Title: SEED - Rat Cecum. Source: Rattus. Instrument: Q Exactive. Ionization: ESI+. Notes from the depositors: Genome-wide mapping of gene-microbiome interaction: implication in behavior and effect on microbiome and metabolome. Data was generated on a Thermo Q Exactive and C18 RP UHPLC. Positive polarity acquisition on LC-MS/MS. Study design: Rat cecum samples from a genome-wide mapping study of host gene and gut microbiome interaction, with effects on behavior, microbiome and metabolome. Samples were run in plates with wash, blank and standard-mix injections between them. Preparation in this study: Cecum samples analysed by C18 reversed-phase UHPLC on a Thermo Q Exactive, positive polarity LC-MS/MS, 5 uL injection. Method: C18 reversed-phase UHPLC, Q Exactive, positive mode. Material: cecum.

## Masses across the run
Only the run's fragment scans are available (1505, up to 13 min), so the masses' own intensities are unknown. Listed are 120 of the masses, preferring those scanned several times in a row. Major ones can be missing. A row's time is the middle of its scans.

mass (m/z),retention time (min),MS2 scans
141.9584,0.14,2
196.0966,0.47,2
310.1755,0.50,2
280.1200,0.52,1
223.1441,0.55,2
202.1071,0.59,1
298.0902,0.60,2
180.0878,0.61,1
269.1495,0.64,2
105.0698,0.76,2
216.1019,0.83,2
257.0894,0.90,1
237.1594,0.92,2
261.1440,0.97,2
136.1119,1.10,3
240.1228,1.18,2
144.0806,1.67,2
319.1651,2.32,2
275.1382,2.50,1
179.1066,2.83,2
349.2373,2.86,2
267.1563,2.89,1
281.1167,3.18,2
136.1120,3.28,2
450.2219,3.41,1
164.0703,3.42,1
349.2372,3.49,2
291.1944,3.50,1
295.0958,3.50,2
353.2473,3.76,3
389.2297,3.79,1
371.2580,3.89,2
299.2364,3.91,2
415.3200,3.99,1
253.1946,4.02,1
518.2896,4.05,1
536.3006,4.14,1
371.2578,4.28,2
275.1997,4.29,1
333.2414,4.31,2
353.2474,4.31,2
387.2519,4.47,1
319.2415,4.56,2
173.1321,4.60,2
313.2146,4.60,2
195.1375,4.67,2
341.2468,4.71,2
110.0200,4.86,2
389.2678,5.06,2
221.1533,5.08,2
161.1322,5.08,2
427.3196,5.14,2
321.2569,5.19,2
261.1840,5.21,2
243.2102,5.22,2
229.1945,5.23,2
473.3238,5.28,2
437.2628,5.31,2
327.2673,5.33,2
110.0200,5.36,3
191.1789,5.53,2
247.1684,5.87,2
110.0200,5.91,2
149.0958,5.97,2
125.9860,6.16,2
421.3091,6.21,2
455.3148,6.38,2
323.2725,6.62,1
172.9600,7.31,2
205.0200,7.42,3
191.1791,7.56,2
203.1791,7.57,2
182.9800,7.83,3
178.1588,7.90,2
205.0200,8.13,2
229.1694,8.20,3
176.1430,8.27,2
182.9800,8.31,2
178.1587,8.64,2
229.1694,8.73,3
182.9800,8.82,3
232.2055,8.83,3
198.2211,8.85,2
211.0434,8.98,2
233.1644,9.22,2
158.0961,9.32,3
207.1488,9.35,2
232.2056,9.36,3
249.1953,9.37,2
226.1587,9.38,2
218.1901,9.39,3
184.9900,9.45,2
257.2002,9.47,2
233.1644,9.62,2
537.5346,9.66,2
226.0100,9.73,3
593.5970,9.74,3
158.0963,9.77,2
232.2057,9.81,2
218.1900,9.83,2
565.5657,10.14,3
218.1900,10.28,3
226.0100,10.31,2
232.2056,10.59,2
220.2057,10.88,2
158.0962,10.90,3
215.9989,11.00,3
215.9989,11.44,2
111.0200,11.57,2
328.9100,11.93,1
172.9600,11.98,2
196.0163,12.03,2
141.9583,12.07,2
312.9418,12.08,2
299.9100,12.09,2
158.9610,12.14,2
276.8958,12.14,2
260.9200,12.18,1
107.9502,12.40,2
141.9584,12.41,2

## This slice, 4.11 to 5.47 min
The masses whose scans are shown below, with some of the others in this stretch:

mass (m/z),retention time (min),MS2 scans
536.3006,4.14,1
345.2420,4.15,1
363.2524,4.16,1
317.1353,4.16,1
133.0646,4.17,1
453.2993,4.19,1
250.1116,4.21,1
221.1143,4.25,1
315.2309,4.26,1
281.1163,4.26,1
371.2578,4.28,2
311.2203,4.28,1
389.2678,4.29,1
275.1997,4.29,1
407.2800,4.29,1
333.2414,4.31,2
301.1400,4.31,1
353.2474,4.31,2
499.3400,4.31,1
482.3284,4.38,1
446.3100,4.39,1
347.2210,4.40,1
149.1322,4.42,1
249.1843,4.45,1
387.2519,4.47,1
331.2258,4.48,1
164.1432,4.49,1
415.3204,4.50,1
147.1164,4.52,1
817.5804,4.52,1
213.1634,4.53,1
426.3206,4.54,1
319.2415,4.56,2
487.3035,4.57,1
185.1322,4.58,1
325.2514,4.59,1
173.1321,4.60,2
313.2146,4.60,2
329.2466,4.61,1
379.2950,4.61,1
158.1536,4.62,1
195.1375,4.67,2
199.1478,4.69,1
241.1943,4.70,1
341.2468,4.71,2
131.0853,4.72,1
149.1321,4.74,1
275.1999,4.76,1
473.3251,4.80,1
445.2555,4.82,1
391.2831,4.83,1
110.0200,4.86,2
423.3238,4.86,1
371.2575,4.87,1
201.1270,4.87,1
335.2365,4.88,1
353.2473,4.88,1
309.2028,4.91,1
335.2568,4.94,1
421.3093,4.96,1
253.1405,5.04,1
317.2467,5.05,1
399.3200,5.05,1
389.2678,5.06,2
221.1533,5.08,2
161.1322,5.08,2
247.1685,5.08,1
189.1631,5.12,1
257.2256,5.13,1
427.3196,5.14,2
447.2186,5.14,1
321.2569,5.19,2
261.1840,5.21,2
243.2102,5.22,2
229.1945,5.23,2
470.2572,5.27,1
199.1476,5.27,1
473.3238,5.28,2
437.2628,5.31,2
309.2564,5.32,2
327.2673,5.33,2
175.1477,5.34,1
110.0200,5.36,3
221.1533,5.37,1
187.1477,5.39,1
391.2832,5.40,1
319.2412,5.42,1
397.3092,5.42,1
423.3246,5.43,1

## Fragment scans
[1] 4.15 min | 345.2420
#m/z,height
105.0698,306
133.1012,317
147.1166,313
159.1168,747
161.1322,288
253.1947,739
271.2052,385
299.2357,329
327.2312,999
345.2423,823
Fragments: 327.2312 C22H31O2+, 161.1322 C12H17+, 159.1168 C12H15+, 147.1166 C11H15+, 133.1012 C10H13+, 105.0698 C8H9+. Level 3: related to the [M+H]+ ion of 9-acetyl-17-hydroxy-10,14-dimethyl-20-oxahexacyclo[11.9.0.0<2,10>.0<4,9>.0<14, 19>.0<19,21>]docosane, CC(=O)C12CCCCC1CC1C3CC4OC45CC(O)CCC5(C)C3CCC12C, with -C3H6 (-42.0470 Da). Formula C22H32O3, [M+H]+. Treat the relationship as a lead only.

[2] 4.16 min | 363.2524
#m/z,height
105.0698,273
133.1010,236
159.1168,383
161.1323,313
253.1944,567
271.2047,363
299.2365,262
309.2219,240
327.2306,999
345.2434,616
Neutral losses: 2 H2O to 327.2306, 3 H2O to 309.2219, CH2O2 + H2O to 299.2365. Ion C22H35O4+, likely [M+H]+ of C22H34O4; structure open. Likely class: Steroids and steroid derivatives.
Structure candidates, most likely first:
  Dinorhyocholic acid, CC(C(=O)O)C1CCC2C3C(O)C(O)C4CC(O)CCC4(C)C3CCC12C as [M+H-H2O]+ (12%)
  CC1C(=O)OC2CC3C4CCC5CC(O)C(O)CC5(C)C4CCC3(C)C21 as [M+H]+ (9%)
  CC(C(=O)O)C1CCC2C3CCC4CC(O)CCC4(C)C3C(=O)CC12C as [M+H]+ (8%)
  Dinoravicholic acid, CC(C(=O)O)C1C(O)CC2C3C(O)CC4CC(O)CCC4(C)C3CCC21C as [M+H-H2O]+ (7%)
  something else (64%)

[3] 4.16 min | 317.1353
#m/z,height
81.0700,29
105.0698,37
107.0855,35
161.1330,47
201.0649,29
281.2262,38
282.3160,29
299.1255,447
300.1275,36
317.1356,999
Assigned ions: 299.1255 C16H20NaO4+, 161.1330 C12H17+, 107.0855 C8H11+, 105.0698 C8H9+, 81.0700 C6H9+. Ion C16H22NaO5+, likely [M+Na]+ of C16H22O5; structure open.

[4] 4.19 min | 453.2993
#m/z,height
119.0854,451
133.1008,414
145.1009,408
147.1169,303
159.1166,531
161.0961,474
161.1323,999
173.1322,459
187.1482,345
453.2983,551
Assigned ions: 173.1322 C13H17+, 161.1323 C12H17+, 161.0961 C11H13O+, 159.1166 C12H15+, 133.1008 C10H13+, 119.0854 C9H11+. Ion formula C29H41O4+; adduct and structure open.

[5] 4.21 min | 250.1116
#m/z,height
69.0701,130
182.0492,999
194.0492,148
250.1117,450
Neutral losses: C4H8 to 194.0492, C5H8 to 182.0492. [M+H]+ of C11H15N5S; best candidate, uncertain: N-(3-methylbut-2-enyl)-2-methylsulfanyl-7H-purin-6-amine, CSc1nc(NCC=C(C)C)c2[nH]cnc2n1.
Structure candidates for C11H15N5S [M+H]+, most likely first:
  N-(3-methylbut-2-enyl)-2-methylsulfanyl-7H-purin-6-amine, CSc1nc(NCC=C(C)C)c2[nH]cnc2n1 (62%)
  something else (38%)

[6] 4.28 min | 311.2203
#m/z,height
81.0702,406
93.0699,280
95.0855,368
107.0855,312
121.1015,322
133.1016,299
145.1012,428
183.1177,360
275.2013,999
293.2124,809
Assigned ions: 145.1012 C11H13+, 133.1016 C10H13+, 121.1015 C9H13+, 107.0855 C8H11+, 95.0855 C7H11+, 81.0702 C6H9+. Tentative composition C18H31O4+.

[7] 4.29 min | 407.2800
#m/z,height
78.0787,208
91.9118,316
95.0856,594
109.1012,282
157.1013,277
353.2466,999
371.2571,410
Fragments with one fitting formula: 157.1013 C12H13+, 109.1012 C8H13+, 95.0856 C7H11+. Candidate ion formulas, none certain: C24H39O5+ 0.20. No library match.

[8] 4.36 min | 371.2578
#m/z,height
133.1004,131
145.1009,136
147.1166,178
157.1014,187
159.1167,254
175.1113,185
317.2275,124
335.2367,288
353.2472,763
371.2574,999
Peaks explained: 353.2472 C24H33O2+, 335.2367 C24H31O+, 159.1167 C12H15+, 157.1014 C12H13+. Ion formula C24H35O3+; adduct and structure open. Likely class: Steroids and steroid derivatives.

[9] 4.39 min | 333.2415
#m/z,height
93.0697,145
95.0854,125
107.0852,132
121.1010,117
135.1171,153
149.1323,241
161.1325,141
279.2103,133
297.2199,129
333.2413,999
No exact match. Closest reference: Deoxycholic acid, CC(CCC(=O)O)C1CCC2C3CCC4CC(O)CCC4(C)C3CC(O)C12C ([M+H-H2O]+ 375.2894), shifted by -42.0470 (-C3H6). Ion formula C21H33O3+. The link is tentative.

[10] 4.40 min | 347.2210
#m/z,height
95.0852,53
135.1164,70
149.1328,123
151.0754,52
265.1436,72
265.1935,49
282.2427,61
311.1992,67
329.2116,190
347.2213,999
Assigned ions: 329.2116 C21H29O3+, 265.1436 C15H21O4+, 149.1328 C11H17+, 135.1164 C10H15+. Ion formula C21H31O4+; adduct and structure open. Likely class: Steroids and steroid derivatives.

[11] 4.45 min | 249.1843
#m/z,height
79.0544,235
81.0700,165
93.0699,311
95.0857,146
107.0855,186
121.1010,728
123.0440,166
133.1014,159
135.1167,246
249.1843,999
Assigned ions: 135.1167 C10H15+, 121.1010 C9H13+, 93.0699 C7H9+, 79.0544 C6H7+. Ion formula C16H25O2+; adduct and structure open.

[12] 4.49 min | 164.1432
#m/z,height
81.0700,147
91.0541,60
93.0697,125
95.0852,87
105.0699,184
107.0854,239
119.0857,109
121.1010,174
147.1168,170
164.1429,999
Peaks explained: 147.1168 C11H15+, 121.1010 C9H13+, 107.0854 C8H11+, 105.0699 C8H9+, 93.0697 C7H9+, 81.0700 C6H9+. Ion formula C11H18N+; adduct and structure open.

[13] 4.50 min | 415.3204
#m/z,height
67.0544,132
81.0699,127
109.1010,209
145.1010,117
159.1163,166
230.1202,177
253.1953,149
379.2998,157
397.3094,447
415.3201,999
Peaks explained: 397.3094 C27H41O2+, 379.2998 C27H39O+, 159.1163 C12H15+, 109.1010 C8H13+. Ion formula C27H43O3+; adduct and structure open. Likely class: Steroids and steroid derivatives.

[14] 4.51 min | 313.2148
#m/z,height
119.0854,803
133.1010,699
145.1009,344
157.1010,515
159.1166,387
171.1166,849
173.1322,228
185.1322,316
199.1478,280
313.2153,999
Assigned ions: 171.1166 C13H15+, 157.1010 C12H13+, 133.1010 C10H13+, 119.0854 C9H11+. Tentative composition C21H29O2+.

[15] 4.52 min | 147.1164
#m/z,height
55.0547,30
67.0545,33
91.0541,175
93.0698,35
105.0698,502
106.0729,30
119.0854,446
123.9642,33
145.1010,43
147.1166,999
Fragment formulas: 119.0854 C9H11+, 105.0698 C8H9+, 93.0698 C7H9+, 91.0541 C7H7+. Ion formula C11H15+; adduct and structure open.

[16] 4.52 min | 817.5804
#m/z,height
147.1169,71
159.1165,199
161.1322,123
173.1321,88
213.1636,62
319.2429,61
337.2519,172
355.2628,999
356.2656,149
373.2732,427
Assigned product ions: 373.2732 C24H37O3+, 355.2628 C24H35O2+. Ion formula C48H81O10+; adduct and structure open. Likely class: Steroids and steroid derivatives.

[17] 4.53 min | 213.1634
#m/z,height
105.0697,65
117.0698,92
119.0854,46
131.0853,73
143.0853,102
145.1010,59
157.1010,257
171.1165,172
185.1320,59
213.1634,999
Assigned product ions: 171.1165 C13H15+, 157.1010 C12H13+, 143.0853 C11H11+, 117.0698 C9H9+. Ion formula C16H21+; adduct and structure open.

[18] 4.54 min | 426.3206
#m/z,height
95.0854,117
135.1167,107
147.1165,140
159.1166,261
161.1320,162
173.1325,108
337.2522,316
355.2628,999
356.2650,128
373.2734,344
Fragment formulas: 373.2734 C24H37O3+, 355.2628 C24H35O2+, 337.2522 C24H33O+, 159.1166 C12H15+. [M+NH4]+ of C24H40O5, probably Muricholic acid, CC(CCC(=O)O)C1CCC2C3C(O)C(O)C4CC(O)CCC4(C)C3CCC12C. Likely class: Steroids and steroid derivatives.
Structure candidates for C24H40O5 [M+NH4]+, most likely first:
  Muricholic acid, CC(CCC(=O)O)C1CCC2C3C(O)C(O)C4CC(O)CCC4(C)C3CCC12C (73%)
  CC(CCC(=O)O)C1CCC2C3C(O)CC4CC(O)CCC4(C)C3C(O)CC12C (5%)
  something else (22%)

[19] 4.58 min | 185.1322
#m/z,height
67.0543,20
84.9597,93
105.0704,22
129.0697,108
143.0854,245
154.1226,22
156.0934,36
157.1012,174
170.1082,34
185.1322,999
Fragment formulas: 157.1012 C12H13+, 143.0854 C11H11+, 129.0697 C10H9+, 105.0704 C8H9+. Ion formula C14H17+; adduct and structure open.

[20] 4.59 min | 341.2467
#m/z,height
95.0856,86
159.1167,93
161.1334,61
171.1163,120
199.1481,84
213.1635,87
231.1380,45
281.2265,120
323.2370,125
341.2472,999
Peaks explained: 323.2370 C23H31O+, 171.1163 C13H15+. Ion formula C23H33O2+; adduct and structure open. Likely class: Steroids and steroid derivatives.

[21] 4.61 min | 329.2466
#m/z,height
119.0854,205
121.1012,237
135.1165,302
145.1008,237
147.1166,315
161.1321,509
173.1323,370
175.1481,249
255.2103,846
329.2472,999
Fragments: 255.2103 C19H27+, 173.1323 C13H17+, 161.1321 C12H17+. Ion formula C22H33O2+; adduct and structure open. Likely class: Steroids and steroid derivatives.

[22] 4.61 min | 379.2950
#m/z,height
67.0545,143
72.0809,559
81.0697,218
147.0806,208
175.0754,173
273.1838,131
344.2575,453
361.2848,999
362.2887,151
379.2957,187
Assigned product ions: 361.2848 C22H37N2O2+, 344.2575 C22H34NO2+, 81.0697 C6H9+, 72.0809 C4H10N+. Ion C22H39N2O3+, likely [M+H]+ of C22H38N2O3; structure open.

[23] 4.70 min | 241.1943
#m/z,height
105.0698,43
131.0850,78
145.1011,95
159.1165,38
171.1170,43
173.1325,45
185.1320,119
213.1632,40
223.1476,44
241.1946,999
Assigned product ions: 185.1320 C14H17+, 145.1011 C11H13+. Ion formula C18H25+; adduct and structure open.
Structure candidates, most likely first:
  CC12CCCC1C1CCC3=CC(O)CCC3=C1CC2 as [M+H-H2O]+ (10%)
  19 norandrosterone, CC12CCC3C4CCC(O)CC4CCC3C1CCC2=O as [M+H-2H2O]+ (10%)
  CC1=CCC2C(C)(CCC3C(C)=CCCC32C)C1=O as [M+H-H2O]+ (8%)
  CC12CCC3C4=C(CCCC4)CCC3C1CCC2=O as [M+H-H2O]+ (4%)
  something else (68%)

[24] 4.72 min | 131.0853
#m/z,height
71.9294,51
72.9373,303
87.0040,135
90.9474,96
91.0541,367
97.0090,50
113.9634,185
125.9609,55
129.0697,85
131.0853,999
Tentative composition C10H11+.

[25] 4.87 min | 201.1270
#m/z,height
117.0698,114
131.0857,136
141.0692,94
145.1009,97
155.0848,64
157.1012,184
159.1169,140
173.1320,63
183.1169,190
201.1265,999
Fragments: 183.1169 C14H15+, 157.1012 C12H13+. Ion formula C14H17O+; adduct and structure open.

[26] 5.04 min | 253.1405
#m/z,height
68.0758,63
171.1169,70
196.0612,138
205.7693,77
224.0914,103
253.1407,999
Tentative composition C12H22NaO4+. Another ion of the same compound would help confirm this.

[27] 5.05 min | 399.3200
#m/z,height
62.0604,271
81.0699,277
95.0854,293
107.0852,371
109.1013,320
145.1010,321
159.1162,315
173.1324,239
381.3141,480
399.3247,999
Fragments with one fitting formula: 159.1162 C12H15+, 145.1010 C11H13+, 109.1013 C8H13+, 107.0852 C8H11+, 95.0854 C7H11+. Formula: undetermined. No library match.

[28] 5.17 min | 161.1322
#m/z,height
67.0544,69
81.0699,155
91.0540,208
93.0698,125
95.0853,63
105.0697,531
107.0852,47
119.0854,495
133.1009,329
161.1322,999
Fragment formulas: 133.1009 C10H13+, 119.0854 C9H11+, 105.0697 C8H9+, 91.0540 C7H7+. Ion formula C12H17+; adduct and structure open.

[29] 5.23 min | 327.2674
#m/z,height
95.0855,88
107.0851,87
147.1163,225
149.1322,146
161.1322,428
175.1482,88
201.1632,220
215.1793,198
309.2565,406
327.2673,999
Peaks explained: 309.2565 C23H33+, 161.1322 C12H17+. Ion formula C23H35O+; adduct and structure open. Likely class: Steroids and steroid derivatives.
Structure candidates for C23H34O [M+H]+, most likely first:
  C=C1C=CCC23CCC4C(CCC5CC(O)CCC54C)C2CCC13 (7%)
  C#CC(C)C1CCC2C3CC=C4CC(O)CCC4(C)C3CCC12C (6%)
  CC1CC(O)CC2CCC3=C4CCC5CCCCC5C4=CCC3C12 (3%)
  something else (84%)

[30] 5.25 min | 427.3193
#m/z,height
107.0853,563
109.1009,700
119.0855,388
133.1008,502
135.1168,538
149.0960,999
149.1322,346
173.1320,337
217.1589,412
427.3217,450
Peaks explained: 149.0960 C10H13O+, 135.1168 C10H15+, 109.1009 C8H13+, 107.0853 C8H11+. Ion formula C28H43O3+; adduct and structure open.

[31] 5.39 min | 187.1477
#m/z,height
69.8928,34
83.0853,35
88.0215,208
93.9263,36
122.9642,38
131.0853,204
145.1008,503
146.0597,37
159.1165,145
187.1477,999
Ion formula C14H19+; adduct and structure open.

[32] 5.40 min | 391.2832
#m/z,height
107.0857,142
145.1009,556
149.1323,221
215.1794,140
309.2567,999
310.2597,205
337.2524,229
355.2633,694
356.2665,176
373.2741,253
Losses: H4O2 (two waters) to 355.2633. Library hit: 12-Ketolithocholic acid; C24H38O4; [M+H]+; CC(CCC(=O)O)C1CCC2C3CCC4CC(O)CCC4(C)C3CC(=O)C12C. No standard was run, so an isomer is possible. (Lipids and lipid-like molecules / Steroids and steroid derivatives)

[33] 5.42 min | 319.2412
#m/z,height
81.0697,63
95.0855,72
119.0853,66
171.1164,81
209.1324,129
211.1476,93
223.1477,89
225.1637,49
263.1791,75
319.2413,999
Assigned ions: 223.1477 C17H19+, 211.1476 C16H19+, 209.1324 C16H17+. Ion formula C24H31+; adduct and structure open.

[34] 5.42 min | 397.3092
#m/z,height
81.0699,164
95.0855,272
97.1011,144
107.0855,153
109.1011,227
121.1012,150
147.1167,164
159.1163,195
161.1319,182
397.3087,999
Ion formula C27H41O2+; adduct and structure open. Likely class: Steroids and steroid derivatives.
Structure candidates, most likely first:
  3beta,7alpha-Dihydroxy-5-cholestenoate, CC(CCCC(C)C1CCC2C3C(O)C=C4CC(O)CCC4(C)C3CCC12C)C(=O)O as [M+H-2H2O]+ (22%)
  CC(CCCC(C)C1CCC2C3C=CC4=CC(O)CCC4(C)C3CCC12C)C(=O)O as [M+H-H2O]+ (4%)
  3beta,4beta-dihydroxycholest-5-en-26-oate, CC(CCCC(C)C1CCC2C3CC=C4C(O)C(O)CCC4(C)C3CCC12C)C(=O)O as [M+H-2H2O]+ (4%)
  something else (70%)

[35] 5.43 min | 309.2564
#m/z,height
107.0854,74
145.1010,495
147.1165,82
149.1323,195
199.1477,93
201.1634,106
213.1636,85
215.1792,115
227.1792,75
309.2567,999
Ion formula C23H33+; adduct and structure open. May be an in-source fragment.

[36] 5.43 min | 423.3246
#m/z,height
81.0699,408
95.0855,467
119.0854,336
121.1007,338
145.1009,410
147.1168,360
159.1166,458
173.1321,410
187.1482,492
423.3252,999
Fragment formulas: 187.1482 C14H19+, 95.0855 C7H11+. Ion formula C29H43O2+; adduct and structure open.

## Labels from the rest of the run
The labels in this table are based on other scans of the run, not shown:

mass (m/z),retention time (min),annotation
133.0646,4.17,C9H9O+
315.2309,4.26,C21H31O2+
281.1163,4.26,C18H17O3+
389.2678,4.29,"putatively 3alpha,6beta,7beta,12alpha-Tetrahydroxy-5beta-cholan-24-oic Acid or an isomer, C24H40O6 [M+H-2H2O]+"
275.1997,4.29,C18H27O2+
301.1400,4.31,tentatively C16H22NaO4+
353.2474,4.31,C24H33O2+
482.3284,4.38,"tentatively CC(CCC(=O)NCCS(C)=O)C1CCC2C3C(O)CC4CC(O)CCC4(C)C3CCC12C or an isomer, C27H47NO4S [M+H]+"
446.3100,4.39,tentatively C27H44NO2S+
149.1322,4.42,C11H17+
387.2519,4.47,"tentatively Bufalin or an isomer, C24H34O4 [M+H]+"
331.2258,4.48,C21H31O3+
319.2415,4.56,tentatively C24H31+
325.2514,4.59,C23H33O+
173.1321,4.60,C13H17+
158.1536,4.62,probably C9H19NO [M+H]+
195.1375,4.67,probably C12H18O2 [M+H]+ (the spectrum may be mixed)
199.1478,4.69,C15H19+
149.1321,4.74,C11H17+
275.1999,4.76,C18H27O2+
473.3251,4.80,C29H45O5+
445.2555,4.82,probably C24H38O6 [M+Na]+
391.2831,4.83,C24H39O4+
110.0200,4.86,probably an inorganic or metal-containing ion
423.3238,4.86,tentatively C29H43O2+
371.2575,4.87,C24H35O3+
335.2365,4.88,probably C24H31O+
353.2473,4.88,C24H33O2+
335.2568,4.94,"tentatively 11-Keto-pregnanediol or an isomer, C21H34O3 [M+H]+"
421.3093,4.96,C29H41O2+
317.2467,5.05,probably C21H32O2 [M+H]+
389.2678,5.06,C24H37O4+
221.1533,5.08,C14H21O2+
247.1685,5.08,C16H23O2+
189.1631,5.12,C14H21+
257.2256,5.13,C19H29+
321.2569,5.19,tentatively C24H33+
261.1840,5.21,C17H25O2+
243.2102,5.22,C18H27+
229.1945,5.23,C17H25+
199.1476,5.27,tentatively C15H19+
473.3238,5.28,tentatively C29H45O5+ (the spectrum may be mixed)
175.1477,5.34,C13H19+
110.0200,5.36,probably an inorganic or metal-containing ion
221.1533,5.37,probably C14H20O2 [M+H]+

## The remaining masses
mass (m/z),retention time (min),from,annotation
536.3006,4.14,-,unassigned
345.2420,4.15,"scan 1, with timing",probably [M+H-H2O]+ of the molecule that gives 363.2524 (C22H34O4)
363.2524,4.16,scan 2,probably C22H34O4 [M+H]+
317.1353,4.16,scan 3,probably C16H22O5 [M+Na]+
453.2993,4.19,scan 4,C29H41O4+
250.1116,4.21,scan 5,"tentatively N-(3-methylbut-2-enyl)-2-methylsulfanyl-7H-purin-6-amine, C11H15N5S [M+H]+"
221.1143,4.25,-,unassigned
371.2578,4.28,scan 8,C24H35O3+
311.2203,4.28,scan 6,tentatively C18H31O4+
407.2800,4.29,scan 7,unassigned
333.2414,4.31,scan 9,C21H33O3+
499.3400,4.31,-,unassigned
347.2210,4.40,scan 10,C21H31O4+
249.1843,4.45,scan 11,C16H25O2+
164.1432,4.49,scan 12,C11H18N+
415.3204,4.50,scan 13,C27H43O3+
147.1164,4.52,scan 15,C11H15+
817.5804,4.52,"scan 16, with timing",probably [2M+H]+ of the molecule that gives 426.3206 (likely Muricholic acid)
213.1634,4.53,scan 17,C16H21+
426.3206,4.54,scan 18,"likely Muricholic acid, C24H40O5 [M+NH4]+"
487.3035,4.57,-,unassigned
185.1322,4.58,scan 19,C14H17+
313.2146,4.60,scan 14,tentatively C21H29O2+
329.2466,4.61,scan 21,C22H33O2+
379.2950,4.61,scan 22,probably C22H38N2O3 [M+H]+
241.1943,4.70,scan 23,C18H25+
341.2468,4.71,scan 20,C23H33O2+
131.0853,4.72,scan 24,tentatively C10H11+
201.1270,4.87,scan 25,C14H17O+
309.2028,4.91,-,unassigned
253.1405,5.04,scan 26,tentatively C12H22NaO4+
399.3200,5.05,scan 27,unassigned
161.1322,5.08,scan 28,C12H17+
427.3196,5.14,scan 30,C28H43O3+
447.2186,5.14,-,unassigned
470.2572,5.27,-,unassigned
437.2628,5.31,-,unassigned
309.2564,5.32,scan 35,probably C23H33+
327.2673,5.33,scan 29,C23H35O+
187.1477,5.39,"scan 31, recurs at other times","C14H19+ (perhaps background, or a peak's tail)"
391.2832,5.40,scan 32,"putatively 12-Ketolithocholic acid, C24H38O4 [M+H]+"
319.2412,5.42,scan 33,C24H31+
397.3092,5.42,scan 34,C27H41O2+
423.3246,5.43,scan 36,C29H43O2+

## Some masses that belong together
- At 4.16 min, 2 masses probably come from one molecule, C22H34O4: 363.2524 [M+H]+ and 345.2420 [M+H-H2O]+.
- At 4.54 min, 2 masses probably come from one molecule, likely Muricholic acid (C24H40O5): 426.3206 [M+NH4]+ and 817.5804 [2M+H]+.